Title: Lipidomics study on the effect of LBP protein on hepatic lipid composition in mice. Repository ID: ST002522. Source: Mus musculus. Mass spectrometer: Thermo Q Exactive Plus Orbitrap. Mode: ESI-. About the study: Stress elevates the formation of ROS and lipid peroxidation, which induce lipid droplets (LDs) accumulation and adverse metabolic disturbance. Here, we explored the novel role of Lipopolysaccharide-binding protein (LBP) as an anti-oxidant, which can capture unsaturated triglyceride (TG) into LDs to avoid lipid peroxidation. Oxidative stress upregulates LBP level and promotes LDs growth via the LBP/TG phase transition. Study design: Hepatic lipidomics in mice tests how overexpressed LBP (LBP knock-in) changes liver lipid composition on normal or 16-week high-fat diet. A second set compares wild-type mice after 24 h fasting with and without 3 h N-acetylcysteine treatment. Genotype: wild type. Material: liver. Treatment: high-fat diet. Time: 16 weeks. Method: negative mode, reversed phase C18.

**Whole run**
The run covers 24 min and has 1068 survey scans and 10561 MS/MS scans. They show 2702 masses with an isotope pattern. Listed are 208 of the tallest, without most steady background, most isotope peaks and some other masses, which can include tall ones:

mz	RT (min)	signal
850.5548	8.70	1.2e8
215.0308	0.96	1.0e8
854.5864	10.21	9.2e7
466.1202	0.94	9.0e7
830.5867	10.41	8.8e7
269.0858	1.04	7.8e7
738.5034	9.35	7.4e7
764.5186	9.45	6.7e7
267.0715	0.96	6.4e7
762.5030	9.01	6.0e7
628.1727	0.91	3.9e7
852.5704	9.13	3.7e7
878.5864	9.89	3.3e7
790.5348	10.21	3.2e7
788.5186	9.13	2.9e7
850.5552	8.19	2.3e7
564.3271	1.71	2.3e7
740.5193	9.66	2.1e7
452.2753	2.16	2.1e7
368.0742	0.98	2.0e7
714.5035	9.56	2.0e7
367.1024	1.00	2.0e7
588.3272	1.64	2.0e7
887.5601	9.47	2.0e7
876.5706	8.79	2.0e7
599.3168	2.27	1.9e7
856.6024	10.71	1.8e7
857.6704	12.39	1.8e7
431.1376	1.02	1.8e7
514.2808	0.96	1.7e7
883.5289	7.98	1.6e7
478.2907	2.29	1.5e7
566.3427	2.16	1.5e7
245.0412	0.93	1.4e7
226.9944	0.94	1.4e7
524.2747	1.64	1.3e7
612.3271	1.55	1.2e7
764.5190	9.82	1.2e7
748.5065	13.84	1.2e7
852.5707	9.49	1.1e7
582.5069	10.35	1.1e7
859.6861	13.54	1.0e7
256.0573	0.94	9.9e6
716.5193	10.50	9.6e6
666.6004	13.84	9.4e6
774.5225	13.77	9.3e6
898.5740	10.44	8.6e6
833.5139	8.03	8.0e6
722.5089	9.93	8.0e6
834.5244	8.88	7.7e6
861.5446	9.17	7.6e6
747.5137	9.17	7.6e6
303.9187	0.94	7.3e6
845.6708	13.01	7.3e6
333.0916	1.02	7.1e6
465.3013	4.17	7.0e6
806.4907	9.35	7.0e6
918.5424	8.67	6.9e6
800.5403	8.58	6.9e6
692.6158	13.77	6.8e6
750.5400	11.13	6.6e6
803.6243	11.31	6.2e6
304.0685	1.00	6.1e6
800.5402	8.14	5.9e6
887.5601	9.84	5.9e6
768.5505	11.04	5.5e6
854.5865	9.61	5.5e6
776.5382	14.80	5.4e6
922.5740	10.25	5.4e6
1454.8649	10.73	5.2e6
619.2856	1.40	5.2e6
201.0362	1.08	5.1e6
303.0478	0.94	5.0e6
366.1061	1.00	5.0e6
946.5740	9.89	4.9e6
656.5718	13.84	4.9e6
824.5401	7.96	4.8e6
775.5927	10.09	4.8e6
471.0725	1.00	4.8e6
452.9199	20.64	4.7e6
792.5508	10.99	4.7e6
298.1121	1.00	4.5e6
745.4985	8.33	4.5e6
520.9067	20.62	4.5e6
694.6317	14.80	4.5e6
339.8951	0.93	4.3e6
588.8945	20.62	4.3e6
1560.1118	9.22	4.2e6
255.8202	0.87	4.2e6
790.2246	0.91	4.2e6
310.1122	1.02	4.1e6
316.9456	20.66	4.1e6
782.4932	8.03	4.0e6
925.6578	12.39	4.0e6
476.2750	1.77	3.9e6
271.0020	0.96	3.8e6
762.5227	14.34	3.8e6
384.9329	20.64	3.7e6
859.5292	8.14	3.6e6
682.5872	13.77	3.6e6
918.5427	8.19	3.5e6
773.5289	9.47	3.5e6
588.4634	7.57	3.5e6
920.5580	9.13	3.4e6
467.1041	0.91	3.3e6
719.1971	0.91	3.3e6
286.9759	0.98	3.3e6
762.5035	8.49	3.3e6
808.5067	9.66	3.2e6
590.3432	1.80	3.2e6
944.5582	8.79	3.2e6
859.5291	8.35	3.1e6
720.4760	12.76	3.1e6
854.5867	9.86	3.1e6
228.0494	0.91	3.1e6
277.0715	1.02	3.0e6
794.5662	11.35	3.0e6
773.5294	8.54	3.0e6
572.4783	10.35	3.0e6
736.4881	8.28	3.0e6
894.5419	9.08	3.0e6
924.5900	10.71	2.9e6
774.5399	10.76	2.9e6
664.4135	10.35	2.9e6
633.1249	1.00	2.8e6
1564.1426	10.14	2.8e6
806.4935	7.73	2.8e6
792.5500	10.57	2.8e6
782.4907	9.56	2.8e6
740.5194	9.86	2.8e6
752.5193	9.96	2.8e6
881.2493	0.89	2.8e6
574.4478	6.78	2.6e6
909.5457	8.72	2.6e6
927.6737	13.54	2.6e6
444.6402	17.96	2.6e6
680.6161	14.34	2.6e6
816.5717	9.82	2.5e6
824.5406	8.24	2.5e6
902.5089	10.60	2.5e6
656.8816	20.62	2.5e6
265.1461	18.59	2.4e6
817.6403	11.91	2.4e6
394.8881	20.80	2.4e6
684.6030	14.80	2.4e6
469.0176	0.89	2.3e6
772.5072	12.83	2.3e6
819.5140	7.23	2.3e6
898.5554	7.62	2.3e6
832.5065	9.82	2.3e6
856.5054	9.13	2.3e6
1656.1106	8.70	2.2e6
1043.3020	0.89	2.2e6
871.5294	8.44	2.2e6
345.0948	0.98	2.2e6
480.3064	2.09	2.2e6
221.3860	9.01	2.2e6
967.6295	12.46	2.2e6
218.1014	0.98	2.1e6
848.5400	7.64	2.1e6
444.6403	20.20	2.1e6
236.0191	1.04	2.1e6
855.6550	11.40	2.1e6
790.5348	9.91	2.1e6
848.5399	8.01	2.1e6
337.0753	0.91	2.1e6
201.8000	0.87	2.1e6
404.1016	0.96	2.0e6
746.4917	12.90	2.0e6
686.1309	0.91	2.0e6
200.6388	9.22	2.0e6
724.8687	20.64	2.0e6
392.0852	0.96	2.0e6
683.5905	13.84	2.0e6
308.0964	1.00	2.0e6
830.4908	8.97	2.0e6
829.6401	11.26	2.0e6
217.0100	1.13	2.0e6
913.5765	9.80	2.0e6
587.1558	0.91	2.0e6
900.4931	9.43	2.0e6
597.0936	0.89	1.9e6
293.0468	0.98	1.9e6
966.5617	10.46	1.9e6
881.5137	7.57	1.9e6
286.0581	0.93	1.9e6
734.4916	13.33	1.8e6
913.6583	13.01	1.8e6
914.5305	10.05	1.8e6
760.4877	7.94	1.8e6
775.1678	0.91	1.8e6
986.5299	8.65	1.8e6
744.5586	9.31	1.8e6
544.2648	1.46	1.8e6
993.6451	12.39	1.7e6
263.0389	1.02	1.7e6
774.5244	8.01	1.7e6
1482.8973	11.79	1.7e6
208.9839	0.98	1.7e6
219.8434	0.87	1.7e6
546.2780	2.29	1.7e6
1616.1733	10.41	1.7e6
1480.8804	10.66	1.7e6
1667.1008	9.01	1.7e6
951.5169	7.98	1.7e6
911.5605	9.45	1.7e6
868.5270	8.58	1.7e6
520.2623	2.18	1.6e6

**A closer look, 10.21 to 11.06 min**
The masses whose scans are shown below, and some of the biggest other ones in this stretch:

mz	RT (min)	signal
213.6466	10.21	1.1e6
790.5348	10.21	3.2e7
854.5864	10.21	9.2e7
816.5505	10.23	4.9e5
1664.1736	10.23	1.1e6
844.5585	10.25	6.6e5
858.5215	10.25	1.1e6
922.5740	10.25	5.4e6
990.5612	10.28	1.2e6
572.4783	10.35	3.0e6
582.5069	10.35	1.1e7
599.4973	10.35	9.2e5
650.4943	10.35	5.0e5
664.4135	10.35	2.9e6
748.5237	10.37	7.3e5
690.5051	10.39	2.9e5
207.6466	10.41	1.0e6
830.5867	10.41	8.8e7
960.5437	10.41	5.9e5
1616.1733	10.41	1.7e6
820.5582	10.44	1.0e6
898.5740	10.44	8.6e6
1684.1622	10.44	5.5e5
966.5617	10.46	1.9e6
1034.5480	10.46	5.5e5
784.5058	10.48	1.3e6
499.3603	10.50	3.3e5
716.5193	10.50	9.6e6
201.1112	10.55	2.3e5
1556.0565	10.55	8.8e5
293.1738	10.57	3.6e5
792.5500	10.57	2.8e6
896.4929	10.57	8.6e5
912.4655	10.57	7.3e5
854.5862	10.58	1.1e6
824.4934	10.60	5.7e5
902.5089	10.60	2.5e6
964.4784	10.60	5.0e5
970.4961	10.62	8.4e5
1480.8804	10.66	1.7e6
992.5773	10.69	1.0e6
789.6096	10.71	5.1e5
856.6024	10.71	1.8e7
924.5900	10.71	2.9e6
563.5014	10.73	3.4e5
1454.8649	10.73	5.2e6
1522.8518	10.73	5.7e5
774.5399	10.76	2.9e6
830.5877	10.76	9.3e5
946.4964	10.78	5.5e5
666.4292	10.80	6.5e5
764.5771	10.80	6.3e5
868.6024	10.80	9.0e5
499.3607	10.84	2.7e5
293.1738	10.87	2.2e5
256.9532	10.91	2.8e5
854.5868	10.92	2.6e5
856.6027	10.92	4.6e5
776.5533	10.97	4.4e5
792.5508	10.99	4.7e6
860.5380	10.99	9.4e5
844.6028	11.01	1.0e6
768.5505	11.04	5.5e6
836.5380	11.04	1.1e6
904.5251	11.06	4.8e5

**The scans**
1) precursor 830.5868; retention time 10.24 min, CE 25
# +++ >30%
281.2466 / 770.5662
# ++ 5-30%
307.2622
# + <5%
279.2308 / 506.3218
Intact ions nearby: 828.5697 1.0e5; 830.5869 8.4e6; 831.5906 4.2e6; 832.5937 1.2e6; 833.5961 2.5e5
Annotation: Lipid: PC 18:1_18:1 (C44H84NO8P, [M+HCOO]-).
Annotated peaks:
- 770.5662 = C43H81NO8P- (loss of C2H4O2)
- 506.3218 = C25H49NO7P-
- 307.2622 = C20H35O2-
- 281.2466 = C18H33O2-

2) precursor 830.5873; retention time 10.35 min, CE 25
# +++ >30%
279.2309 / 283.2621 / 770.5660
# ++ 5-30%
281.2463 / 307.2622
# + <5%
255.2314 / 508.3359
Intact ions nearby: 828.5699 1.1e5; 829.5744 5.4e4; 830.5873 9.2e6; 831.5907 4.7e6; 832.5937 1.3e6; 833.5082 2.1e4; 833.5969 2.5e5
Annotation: Fragments are those of a phosphatidylcholine. Mass fits PC 18:0_18:2, C44H84NO8P, as [M+HCOO]-. Chain lengths come from the fragments; sn-positions and double-bond positions are open.
Annotated peaks:
- 770.5660 = C43H81NO8P- (loss of C2H4O2)
- 508.3359 = C25H51NO7P-
- 307.2622 = C20H35O2-
- 283.2621 = C18H35O2-
- 281.2463 = C18H33O2-
- 279.2309 = C18H31O2-

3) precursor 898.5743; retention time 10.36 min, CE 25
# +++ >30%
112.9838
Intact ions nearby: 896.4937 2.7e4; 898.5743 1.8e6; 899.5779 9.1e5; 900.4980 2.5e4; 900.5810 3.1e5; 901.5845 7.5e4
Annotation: Appears at about the same time as scan 1, and together they fit one molecule, C44H84NO8P, as [M+HCOO]- there and [M+HCOO+HCOONa]- here. So this ion is probably C46H86NNaO12P-.
Annotated peaks:
- 112.9838 = C2H2NaO4-

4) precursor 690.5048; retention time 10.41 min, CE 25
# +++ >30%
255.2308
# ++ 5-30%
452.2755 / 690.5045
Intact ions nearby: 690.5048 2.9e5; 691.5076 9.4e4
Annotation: Probably PE 32:0, C37H74NO8P, as [M-H]-. (p = 0.76).
Annotated peaks:
- 690.5045 = precursor
- 452.2755 = C21H43NO7P-
- 255.2308 = C16H31O2-

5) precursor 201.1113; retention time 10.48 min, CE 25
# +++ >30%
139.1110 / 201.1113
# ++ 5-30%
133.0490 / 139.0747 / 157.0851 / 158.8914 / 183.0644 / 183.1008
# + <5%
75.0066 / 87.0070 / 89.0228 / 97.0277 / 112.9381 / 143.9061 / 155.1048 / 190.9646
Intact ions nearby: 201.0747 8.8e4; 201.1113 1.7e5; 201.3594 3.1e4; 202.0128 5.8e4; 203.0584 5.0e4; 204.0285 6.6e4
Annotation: Ion formula C10H17O4-; adduct and structure open. (p = 0.92). Likely class: Fatty Acyls.
Annotated peaks:
- 201.1113 = precursor
- 183.1008 = C10H15O3- (loss of H2O)
- 157.0851 = C8H13O3- (loss of C2H4O)
- 139.1110 = C9H15O- (loss of CH2O3)
- 139.0747 = C8H11O2- (loss of C2H6O2)
- 133.0490 = C5H9O4- (loss of C5H8)
- 89.0228 = C3H5O3-

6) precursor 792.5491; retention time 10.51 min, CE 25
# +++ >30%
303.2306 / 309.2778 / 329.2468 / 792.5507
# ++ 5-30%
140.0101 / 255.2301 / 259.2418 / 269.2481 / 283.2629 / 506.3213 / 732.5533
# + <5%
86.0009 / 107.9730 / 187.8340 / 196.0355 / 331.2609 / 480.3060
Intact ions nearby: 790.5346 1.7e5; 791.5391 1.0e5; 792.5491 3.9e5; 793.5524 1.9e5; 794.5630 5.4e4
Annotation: phosphatidylethanolamine; PE 40:5; C45H80NO8P; [M-H]-.
Annotated peaks:
- 792.5507 = precursor
- 506.3213 = C25H49NO7P-
- 480.3060 = C23H47NO7P-
- 331.2609 = C22H35O2-
- 329.2468 = C22H33O2-
- 309.2778 = C20H37O2-
- 303.2306 = C20H31O2-
- 283.2629 = C18H35O2-
- 259.2418 = C19H31-
- 255.2301 = C16H31O2-
- 140.0101 = C2H7NO4P-

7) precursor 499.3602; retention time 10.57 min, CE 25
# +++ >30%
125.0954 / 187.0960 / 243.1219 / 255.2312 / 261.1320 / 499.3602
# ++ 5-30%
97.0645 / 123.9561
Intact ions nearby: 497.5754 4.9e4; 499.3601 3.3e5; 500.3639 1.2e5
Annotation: Ion formula C28H51O7-; adduct and structure open. (p = 1.00).
Annotated peaks:
- 499.3602 = precursor
- 261.1320 = C12H21O6-
- 255.2312 = C16H31O2-
- 243.1219 = C12H19O5-
- 187.0960 = C9H15O4-
- 125.0954 = C8H13O-
- 97.0645 = C6H9O-

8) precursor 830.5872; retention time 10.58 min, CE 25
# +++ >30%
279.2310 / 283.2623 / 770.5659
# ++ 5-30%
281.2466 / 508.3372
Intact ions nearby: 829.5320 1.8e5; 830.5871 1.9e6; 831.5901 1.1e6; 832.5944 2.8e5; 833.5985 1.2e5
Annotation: Level 3: PC 36:2 | C44H84NO8P | [M+HCOO]-.
Annotated peaks:
- 770.5659 = C43H81NO8P- (loss of C2H4O2)
- 508.3372 = C25H51NO7P-
- 283.2623 = C18H35O2-
- 281.2466 = C18H33O2-
- 279.2310 = C18H31O2-

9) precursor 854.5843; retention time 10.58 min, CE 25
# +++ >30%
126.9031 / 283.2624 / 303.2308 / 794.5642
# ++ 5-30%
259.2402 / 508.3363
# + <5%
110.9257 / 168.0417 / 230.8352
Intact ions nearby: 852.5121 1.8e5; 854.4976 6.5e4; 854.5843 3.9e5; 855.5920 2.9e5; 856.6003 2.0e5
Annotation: The fragments point to phosphatidylcholine: PC 18:0_20:4, C46H84NO8P, [M+HCOO]-.
Annotated peaks:
- 794.5642 = C45H81NO8P- (loss of C2H4O2)
- 508.3363 = C25H51NO7P-
- 303.2308 = C20H31O2-
- 283.2624 = C18H35O2-
- 259.2402 = C19H31-

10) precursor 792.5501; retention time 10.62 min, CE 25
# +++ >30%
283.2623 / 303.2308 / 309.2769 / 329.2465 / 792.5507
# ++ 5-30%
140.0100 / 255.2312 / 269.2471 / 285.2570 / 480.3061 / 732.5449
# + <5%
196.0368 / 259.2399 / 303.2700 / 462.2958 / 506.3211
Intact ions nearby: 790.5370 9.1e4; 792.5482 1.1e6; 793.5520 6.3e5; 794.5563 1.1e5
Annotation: PE 40:5, C45H80NO8P, [M-H]-; phosphatidylethanolamine by its class-specific fragments.
Annotated peaks:
- 792.5507 = precursor
- 506.3211 = C25H49NO7P-
- 480.3061 = C23H47NO7P-
- 329.2465 = C22H33O2-
- 309.2769 = C20H37O2-
- 303.2308 = C20H31O2-
- 285.2570 = C21H33-
- 283.2623 = C18H35O2-
- 269.2471 = C17H33O2-
- 255.2312 = C16H31O2-
- 196.0368 = C5H11NO5P-
- 140.0100 = C2H7NO4P-

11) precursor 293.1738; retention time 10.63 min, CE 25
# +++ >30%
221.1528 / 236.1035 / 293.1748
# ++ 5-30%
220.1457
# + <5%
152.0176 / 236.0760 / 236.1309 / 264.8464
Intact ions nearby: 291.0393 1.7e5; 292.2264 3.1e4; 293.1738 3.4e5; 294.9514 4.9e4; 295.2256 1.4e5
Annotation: Likely formula C17H26O4 ([M-H]-, ion C17H25O4-). (p = 0.99).
Annotated peaks:
- 293.1748 = precursor
- 236.1035 = C13H16O4-•
- 221.1528 = C14H21O2- (loss of C3H4O2)
- 220.1457 = C14H20O2-•
Structure candidates for C17H26O4 [M-H]-, most likely first:
- CC(C)(C)C1=CC(O)(CCC(=O)O)C=C(C(C)(C)C)C1=O (37%)
- CCOC(=O)C1=CC(O)(C(C)(C)C)C(=O)C(C(C)(C)C)=C1 (4%)
- (3,5-ditert-butyl-4-hydroxyphenyl) 3-hydroxypropanoate, CC(C)(C)c1cc(OC(=O)CCO)cc(C(C)(C)C)c1O (4%)
- something else (55%)

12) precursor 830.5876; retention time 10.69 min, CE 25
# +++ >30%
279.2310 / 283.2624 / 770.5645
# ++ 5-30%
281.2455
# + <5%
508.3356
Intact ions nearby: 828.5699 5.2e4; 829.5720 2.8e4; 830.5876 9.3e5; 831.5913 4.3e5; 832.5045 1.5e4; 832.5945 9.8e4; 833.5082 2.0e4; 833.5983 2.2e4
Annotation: [M+HCOO]- of PC 18:0_18:2, C44H84NO8P (rule-based lipid annotation).
Annotated peaks:
- 770.5645 = C43H81NO8P- (loss of C2H4O2)
- 508.3356 = C25H51NO7P-
- 283.2624 = C18H35O2-
- 281.2455 = C18H33O2-
- 279.2310 = C18H31O2-

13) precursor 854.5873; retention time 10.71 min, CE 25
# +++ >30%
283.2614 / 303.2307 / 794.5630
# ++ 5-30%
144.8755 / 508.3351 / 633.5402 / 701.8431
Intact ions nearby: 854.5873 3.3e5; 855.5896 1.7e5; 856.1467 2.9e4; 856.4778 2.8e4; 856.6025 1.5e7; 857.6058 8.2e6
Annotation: phosphatidylcholine; PC 18:0_20:4; C46H84NO8P; [M+HCOO]-.
Annotated peaks:
- 794.5630 = C45H81NO8P- (loss of C2H4O2)
- 633.5402 = C40H73O5-
- 303.2307 = C20H31O2-
- 283.2614 = C18H35O2-

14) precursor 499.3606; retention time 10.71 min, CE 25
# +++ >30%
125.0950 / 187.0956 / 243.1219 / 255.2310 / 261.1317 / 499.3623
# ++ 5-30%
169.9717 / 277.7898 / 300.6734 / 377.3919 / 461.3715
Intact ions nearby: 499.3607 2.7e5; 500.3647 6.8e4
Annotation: Ion formula C28H51O7-; adduct and structure open. (p = 1.00).
Annotated peaks:
- 499.3623 = precursor
- 261.1317 = C12H21O6-
- 255.2310 = C16H31O2-
- 243.1219 = C12H19O5-
- 187.0956 = C9H15O4-

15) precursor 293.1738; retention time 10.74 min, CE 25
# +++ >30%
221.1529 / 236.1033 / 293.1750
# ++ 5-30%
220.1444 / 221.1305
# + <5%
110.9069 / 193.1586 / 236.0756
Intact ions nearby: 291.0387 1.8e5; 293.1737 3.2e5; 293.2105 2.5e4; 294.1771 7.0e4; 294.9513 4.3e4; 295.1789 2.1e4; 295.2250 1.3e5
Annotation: Likely formula C17H26O4 ([M-H]-, ion C17H25O4-). (p = 0.98).
Annotated peaks:
- 293.1750 = precursor
- 236.1033 = C13H16O4-•
- 221.1529 = C14H21O2- (loss of C3H4O2)
- 220.1444 = C14H20O2-•
Structure candidates for C17H26O4 [M-H]-, most likely first:
- CC(C)(C)C1=CC(O)(CCC(=O)O)C=C(C(C)(C)C)C1=O (37%)
- CCOC(=O)C1=CC(O)(C(C)(C)C)C(=O)C(C(C)(C)C)=C1 (4%)
- (3,5-ditert-butyl-4-hydroxyphenyl) 3-hydroxypropanoate, CC(C)(C)c1cc(OC(=O)CCO)cc(C(C)(C)C)c1O (4%)
- something else (55%)

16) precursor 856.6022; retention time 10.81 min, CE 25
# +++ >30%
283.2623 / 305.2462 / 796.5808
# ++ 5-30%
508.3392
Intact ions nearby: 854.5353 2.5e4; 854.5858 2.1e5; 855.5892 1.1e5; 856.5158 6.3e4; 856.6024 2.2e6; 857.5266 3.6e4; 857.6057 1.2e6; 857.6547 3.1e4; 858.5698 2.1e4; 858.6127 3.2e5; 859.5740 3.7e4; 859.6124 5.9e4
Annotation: [M+HCOO]- of PC 18:0_20:3, C46H86NO8P (rule-based lipid annotation).
Annotated peaks:
- 796.5808 = C45H83NO8P- (loss of C2H4O2)
- 305.2462 = C20H33O2-
- 283.2623 = C18H35O2-

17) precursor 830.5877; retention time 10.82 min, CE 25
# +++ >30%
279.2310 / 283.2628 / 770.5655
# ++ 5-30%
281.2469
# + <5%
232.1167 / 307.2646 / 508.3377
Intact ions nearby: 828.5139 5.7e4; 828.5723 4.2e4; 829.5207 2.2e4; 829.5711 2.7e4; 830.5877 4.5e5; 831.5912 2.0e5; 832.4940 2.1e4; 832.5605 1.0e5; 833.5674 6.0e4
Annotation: The fragments point to phosphatidylcholine: PC 18:0_18:2, C44H84NO8P, [M+HCOO]-.
Annotated peaks:
- 770.5655 = C43H81NO8P- (loss of C2H4O2)
- 508.3377 = C25H51NO7P-
- 283.2628 = C18H35O2-
- 281.2469 = C18H33O2-
- 279.2310 = C18H31O2-

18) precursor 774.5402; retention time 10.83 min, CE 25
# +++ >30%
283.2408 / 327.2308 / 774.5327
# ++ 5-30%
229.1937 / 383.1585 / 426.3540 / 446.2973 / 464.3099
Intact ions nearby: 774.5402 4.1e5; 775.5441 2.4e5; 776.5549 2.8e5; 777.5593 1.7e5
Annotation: Ion formula C45H77NO7P-; adduct and structure open. (p = 1.00). Likely class: Glycerophospholipids.
Annotated peaks:
- 774.5327 = precursor
- 464.3099 = C23H47NO6P-
- 327.2308 = C22H31O2-
- 283.2408 = C21H31-
- 229.1937 = C17H25-

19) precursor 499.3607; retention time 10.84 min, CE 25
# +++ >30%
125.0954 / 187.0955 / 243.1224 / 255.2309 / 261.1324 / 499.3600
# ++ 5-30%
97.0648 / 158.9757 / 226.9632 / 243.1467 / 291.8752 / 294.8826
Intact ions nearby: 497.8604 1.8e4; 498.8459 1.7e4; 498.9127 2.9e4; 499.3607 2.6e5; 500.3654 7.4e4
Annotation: Ion formula C28H51O7-; adduct and structure open. (p = 1.00).
Annotated peaks:
- 499.3600 = precursor
- 261.1324 = C12H21O6-
- 255.2309 = C16H31O2-
- 243.1224 = C12H19O5-
- 187.0955 = C9H15O4-
- 125.0954 = C8H13O-
- 97.0648 = C6H9O-

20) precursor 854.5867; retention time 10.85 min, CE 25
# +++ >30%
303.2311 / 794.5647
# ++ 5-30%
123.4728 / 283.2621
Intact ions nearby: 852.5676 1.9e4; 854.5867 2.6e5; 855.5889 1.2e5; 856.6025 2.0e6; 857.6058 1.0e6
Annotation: [M+HCOO]- of PC 38:4, C46H84NO8P. (p = 0.97).
Annotated peaks:
- 794.5647 = C45H81NO8P- (loss of C2H4O2)
- 303.2311 = C20H31O2-
- 283.2621 = C18H35O2-

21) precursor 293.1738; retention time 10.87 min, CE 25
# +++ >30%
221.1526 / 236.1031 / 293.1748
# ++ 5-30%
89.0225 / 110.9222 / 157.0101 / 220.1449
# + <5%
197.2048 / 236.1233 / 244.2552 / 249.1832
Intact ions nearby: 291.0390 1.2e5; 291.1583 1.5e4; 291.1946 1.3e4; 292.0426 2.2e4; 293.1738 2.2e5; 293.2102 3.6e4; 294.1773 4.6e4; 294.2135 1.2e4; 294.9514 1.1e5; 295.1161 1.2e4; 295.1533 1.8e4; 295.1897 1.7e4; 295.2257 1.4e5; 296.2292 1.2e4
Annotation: Likely formula C17H26O4 ([M-H]-, ion C17H25O4-). (p = 0.97).
Annotated peaks:
- 293.1748 = precursor
- 249.1832 = C16H25O2- (loss of CO2)
- 236.1031 = C13H16O4-•
- 221.1526 = C14H21O2- (loss of C3H4O2)
- 220.1449 = C14H20O2-•
Structure candidates for C17H26O4 [M-H]-, most likely first:
- CC(C)(C)C1=CC(O)(CCC(=O)O)C=C(C(C)(C)C)C1=O (36%)
- CCOC(=O)C1=CC(O)(C(C)(C)C)C(=O)C(C(C)(C)C)=C1 (4%)
- (3,5-ditert-butyl-4-hydroxyphenyl) 3-hydroxypropanoate, CC(C)(C)c1cc(OC(=O)CCO)cc(C(C)(C)C)c1O (4%)
- something else (56%)

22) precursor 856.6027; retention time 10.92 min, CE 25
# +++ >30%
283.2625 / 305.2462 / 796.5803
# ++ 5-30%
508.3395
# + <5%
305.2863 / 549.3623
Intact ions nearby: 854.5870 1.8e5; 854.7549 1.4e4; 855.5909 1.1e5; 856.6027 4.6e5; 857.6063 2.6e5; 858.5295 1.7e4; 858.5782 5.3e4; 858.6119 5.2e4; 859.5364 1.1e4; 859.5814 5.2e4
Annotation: Level 3: PC 18:0_20:3 | C46H86NO8P | [M+HCOO]-.
Annotated peaks:
- 796.5803 = C45H83NO8P- (loss of C2H4O2)
- 305.2462 = C20H33O2-
- 283.2625 = C18H35O2-

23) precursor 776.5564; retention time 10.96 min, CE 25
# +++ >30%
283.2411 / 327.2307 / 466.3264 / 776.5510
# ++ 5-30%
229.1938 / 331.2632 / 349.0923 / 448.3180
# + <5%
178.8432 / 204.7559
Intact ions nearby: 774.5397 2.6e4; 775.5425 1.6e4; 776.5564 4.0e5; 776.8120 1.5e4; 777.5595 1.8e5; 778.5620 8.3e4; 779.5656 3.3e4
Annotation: C45H80NO7P, [M-H]-: PE O-40:6 or an isomer (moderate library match). Sum composition; the individual chains are not resolved.
Annotated peaks:
- 776.5510 = precursor
- 466.3264 = C23H49NO6P-
- 327.2307 = C22H31O2-
- 283.2411 = C21H31-
- 229.1938 = C17H25-

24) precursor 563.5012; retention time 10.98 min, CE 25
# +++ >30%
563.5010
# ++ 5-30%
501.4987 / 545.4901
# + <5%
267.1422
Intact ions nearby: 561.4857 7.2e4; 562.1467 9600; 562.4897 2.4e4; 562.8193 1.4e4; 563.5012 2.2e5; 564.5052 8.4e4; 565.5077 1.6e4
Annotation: Ion formula C36H67O4-; adduct and structure open. (p = 0.99).
Annotated peaks:
- 563.5010 = precursor
- 545.4901 = C36H65O3- (loss of H2O)
- 501.4987 = C35H65O- (loss of CH2O3)

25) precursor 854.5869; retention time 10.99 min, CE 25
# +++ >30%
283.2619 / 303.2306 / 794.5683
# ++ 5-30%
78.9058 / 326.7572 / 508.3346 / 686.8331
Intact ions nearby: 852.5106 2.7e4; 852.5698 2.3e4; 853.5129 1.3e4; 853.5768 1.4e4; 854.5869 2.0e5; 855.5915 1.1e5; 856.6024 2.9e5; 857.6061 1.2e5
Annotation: phosphatidylcholine; PC 18:0_20:4; C46H84NO8P; [M+HCOO]-.
Annotated peaks:
- 303.2306 = C20H31O2-
- 283.2619 = C18H35O2-

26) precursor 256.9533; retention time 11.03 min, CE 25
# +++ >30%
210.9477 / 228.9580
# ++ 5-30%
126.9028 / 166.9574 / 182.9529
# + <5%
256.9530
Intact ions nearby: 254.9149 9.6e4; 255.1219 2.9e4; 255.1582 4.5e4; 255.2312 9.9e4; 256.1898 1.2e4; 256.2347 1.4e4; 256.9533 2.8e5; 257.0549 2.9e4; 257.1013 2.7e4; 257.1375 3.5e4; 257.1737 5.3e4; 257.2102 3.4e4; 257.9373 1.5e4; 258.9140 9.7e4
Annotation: Likely inorganic or metal-containing ion. (p = 0.80)

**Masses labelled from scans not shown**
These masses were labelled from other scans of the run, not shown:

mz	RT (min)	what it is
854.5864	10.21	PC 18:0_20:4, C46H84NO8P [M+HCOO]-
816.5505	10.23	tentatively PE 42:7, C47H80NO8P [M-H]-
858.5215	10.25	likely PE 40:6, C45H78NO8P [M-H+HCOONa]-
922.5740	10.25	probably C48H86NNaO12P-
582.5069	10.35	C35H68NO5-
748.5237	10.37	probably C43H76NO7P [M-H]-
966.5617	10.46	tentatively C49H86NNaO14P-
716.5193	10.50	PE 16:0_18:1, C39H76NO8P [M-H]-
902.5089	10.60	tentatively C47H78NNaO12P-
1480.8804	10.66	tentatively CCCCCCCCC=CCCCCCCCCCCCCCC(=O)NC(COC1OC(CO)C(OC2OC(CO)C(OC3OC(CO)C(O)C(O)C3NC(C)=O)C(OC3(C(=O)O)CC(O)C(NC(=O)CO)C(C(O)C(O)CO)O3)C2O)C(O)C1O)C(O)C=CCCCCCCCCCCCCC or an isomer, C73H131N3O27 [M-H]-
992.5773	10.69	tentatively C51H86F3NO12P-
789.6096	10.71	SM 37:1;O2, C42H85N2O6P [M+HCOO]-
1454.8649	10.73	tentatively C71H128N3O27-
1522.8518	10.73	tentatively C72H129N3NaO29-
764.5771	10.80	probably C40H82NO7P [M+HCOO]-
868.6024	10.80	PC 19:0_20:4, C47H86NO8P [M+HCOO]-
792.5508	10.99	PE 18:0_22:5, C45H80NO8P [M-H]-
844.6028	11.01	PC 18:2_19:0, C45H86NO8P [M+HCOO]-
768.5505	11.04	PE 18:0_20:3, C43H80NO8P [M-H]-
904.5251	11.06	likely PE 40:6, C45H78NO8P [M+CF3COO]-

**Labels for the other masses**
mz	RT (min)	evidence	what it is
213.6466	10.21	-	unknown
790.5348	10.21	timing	probably [M-H]- of the molecule that gives 858.5215 (likely PE 40:6)
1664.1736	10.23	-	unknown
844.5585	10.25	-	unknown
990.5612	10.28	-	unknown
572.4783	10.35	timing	probably [M+Cl]- of the molecule that gives 582.5069 (C34H67NO3)
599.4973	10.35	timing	probably [M+NO3]- of the molecule that gives 582.5069 (C34H67NO3)
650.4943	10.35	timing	probably [M+HCOO+HCOONa]- of the molecule that gives 582.5069 (C34H67NO3)
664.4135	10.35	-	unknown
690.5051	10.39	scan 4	likely PE 32:0, C37H74NO8P [M-H]-
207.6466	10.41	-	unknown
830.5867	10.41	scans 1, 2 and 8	PC 18:1_18:1, C44H84NO8P [M+HCOO]-
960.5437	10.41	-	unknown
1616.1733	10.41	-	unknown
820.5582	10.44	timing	probably [M+Cl]- of the molecule that gives 830.5867 (PC 18:1_18:1)
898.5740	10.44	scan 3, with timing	probably [M+HCOO+HCOONa]- of the molecule that gives 830.5867 (PC 18:1_18:1)
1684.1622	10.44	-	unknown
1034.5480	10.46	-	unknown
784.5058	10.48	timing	probably [M-H+HCOONa]- of the molecule that gives 716.5193 (PE 16:0_18:1)
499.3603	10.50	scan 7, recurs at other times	C28H51O7- (perhaps background, or a peak's tail)
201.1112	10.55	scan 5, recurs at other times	C10H17O4- (perhaps background, or a peak's tail)
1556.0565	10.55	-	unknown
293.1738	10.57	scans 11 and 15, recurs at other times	probably C17H26O4 [M-H]- (perhaps background, or a peak's tail)
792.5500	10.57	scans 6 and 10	PE 40:5, C45H80NO8P [M-H]-
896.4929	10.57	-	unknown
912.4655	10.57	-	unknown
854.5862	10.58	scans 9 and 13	PC 18:0_20:4, C46H84NO8P [M+HCOO]-
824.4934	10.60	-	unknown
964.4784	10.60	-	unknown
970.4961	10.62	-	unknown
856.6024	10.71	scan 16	PC 18:0_20:3, C46H86NO8P [M+HCOO]-
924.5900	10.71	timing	probably [M+HCOO+HCOONa]- of the molecule that gives 856.6024 (PC 18:0_20:3)
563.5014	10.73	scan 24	C36H67O4-
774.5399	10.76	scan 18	C45H77NO7P-
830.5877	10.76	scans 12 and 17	PC 18:0_18:2, C44H84NO8P [M+HCOO]-
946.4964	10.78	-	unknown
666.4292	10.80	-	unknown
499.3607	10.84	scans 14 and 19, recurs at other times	C28H51O7- (perhaps background, or a peak's tail)
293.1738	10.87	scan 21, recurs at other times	probably C17H26O4 [M-H]- (perhaps background, or a peak's tail)
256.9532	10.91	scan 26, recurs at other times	probably an inorganic or metal-containing ion (perhaps background, or a peak's tail)
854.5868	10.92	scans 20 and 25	PC 38:4, C46H84NO8P [M+HCOO]-
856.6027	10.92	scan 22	PC 18:0_20:3, C46H86NO8P [M+HCOO]-
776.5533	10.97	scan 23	tentatively PE O-40:6 or an isomer, C45H80NO7P [M-H]-
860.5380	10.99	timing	probably [M-H+HCOONa]- of the molecule that gives 792.5508 (PE 18:0_22:5)
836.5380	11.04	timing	probably [M-H+HCOONa]- of the molecule that gives 768.5505 (PE 18:0_20:3)

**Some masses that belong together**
- At 10.25 min, 2 masses probably come from one molecule, likely PE 40:6 (C45H78NO8P): 858.5215 [M-H+HCOONa]- and 790.5348 [M-H]-.
- At 10.35 min, 4 masses probably come from one molecule, C34H67NO3: 582.5069 [M+HCOO]-, 572.4783 [M+Cl]-, 599.4973 [M+NO3]- and 650.4943 [M+HCOO+HCOONa]-.
- At 10.41 min, 3 masses probably come from one molecule, PC 18:1_18:1 (C44H84NO8P): 830.5867 [M+HCOO]-, 820.5582 [M+Cl]- and 898.5740 [M+HCOO+HCOONa]-.
- At 10.50 min, 2 masses probably come from one molecule, PE 16:0_18:1 (C39H76NO8P): 716.5193 [M-H]- and 784.5058 [M-H+HCOONa]-.
- At 10.71 min, 2 masses probably come from one molecule, PC 18:0_20:3 (C46H86NO8P): 856.6024 [M+HCOO]- and 924.5900 [M+HCOO+HCOONa]-.
- At 10.99 min, 2 masses probably come from one molecule, PE 18:0_22:5 (C45H80NO8P): 792.5508 [M-H]- and 860.5380 [M-H+HCOONa]-.
- At 11.04 min, 2 masses probably come from one molecule, PE 18:0_20:3 (C43H80NO8P): 768.5505 [M-H]- and 836.5380 [M-H+HCOONa]-.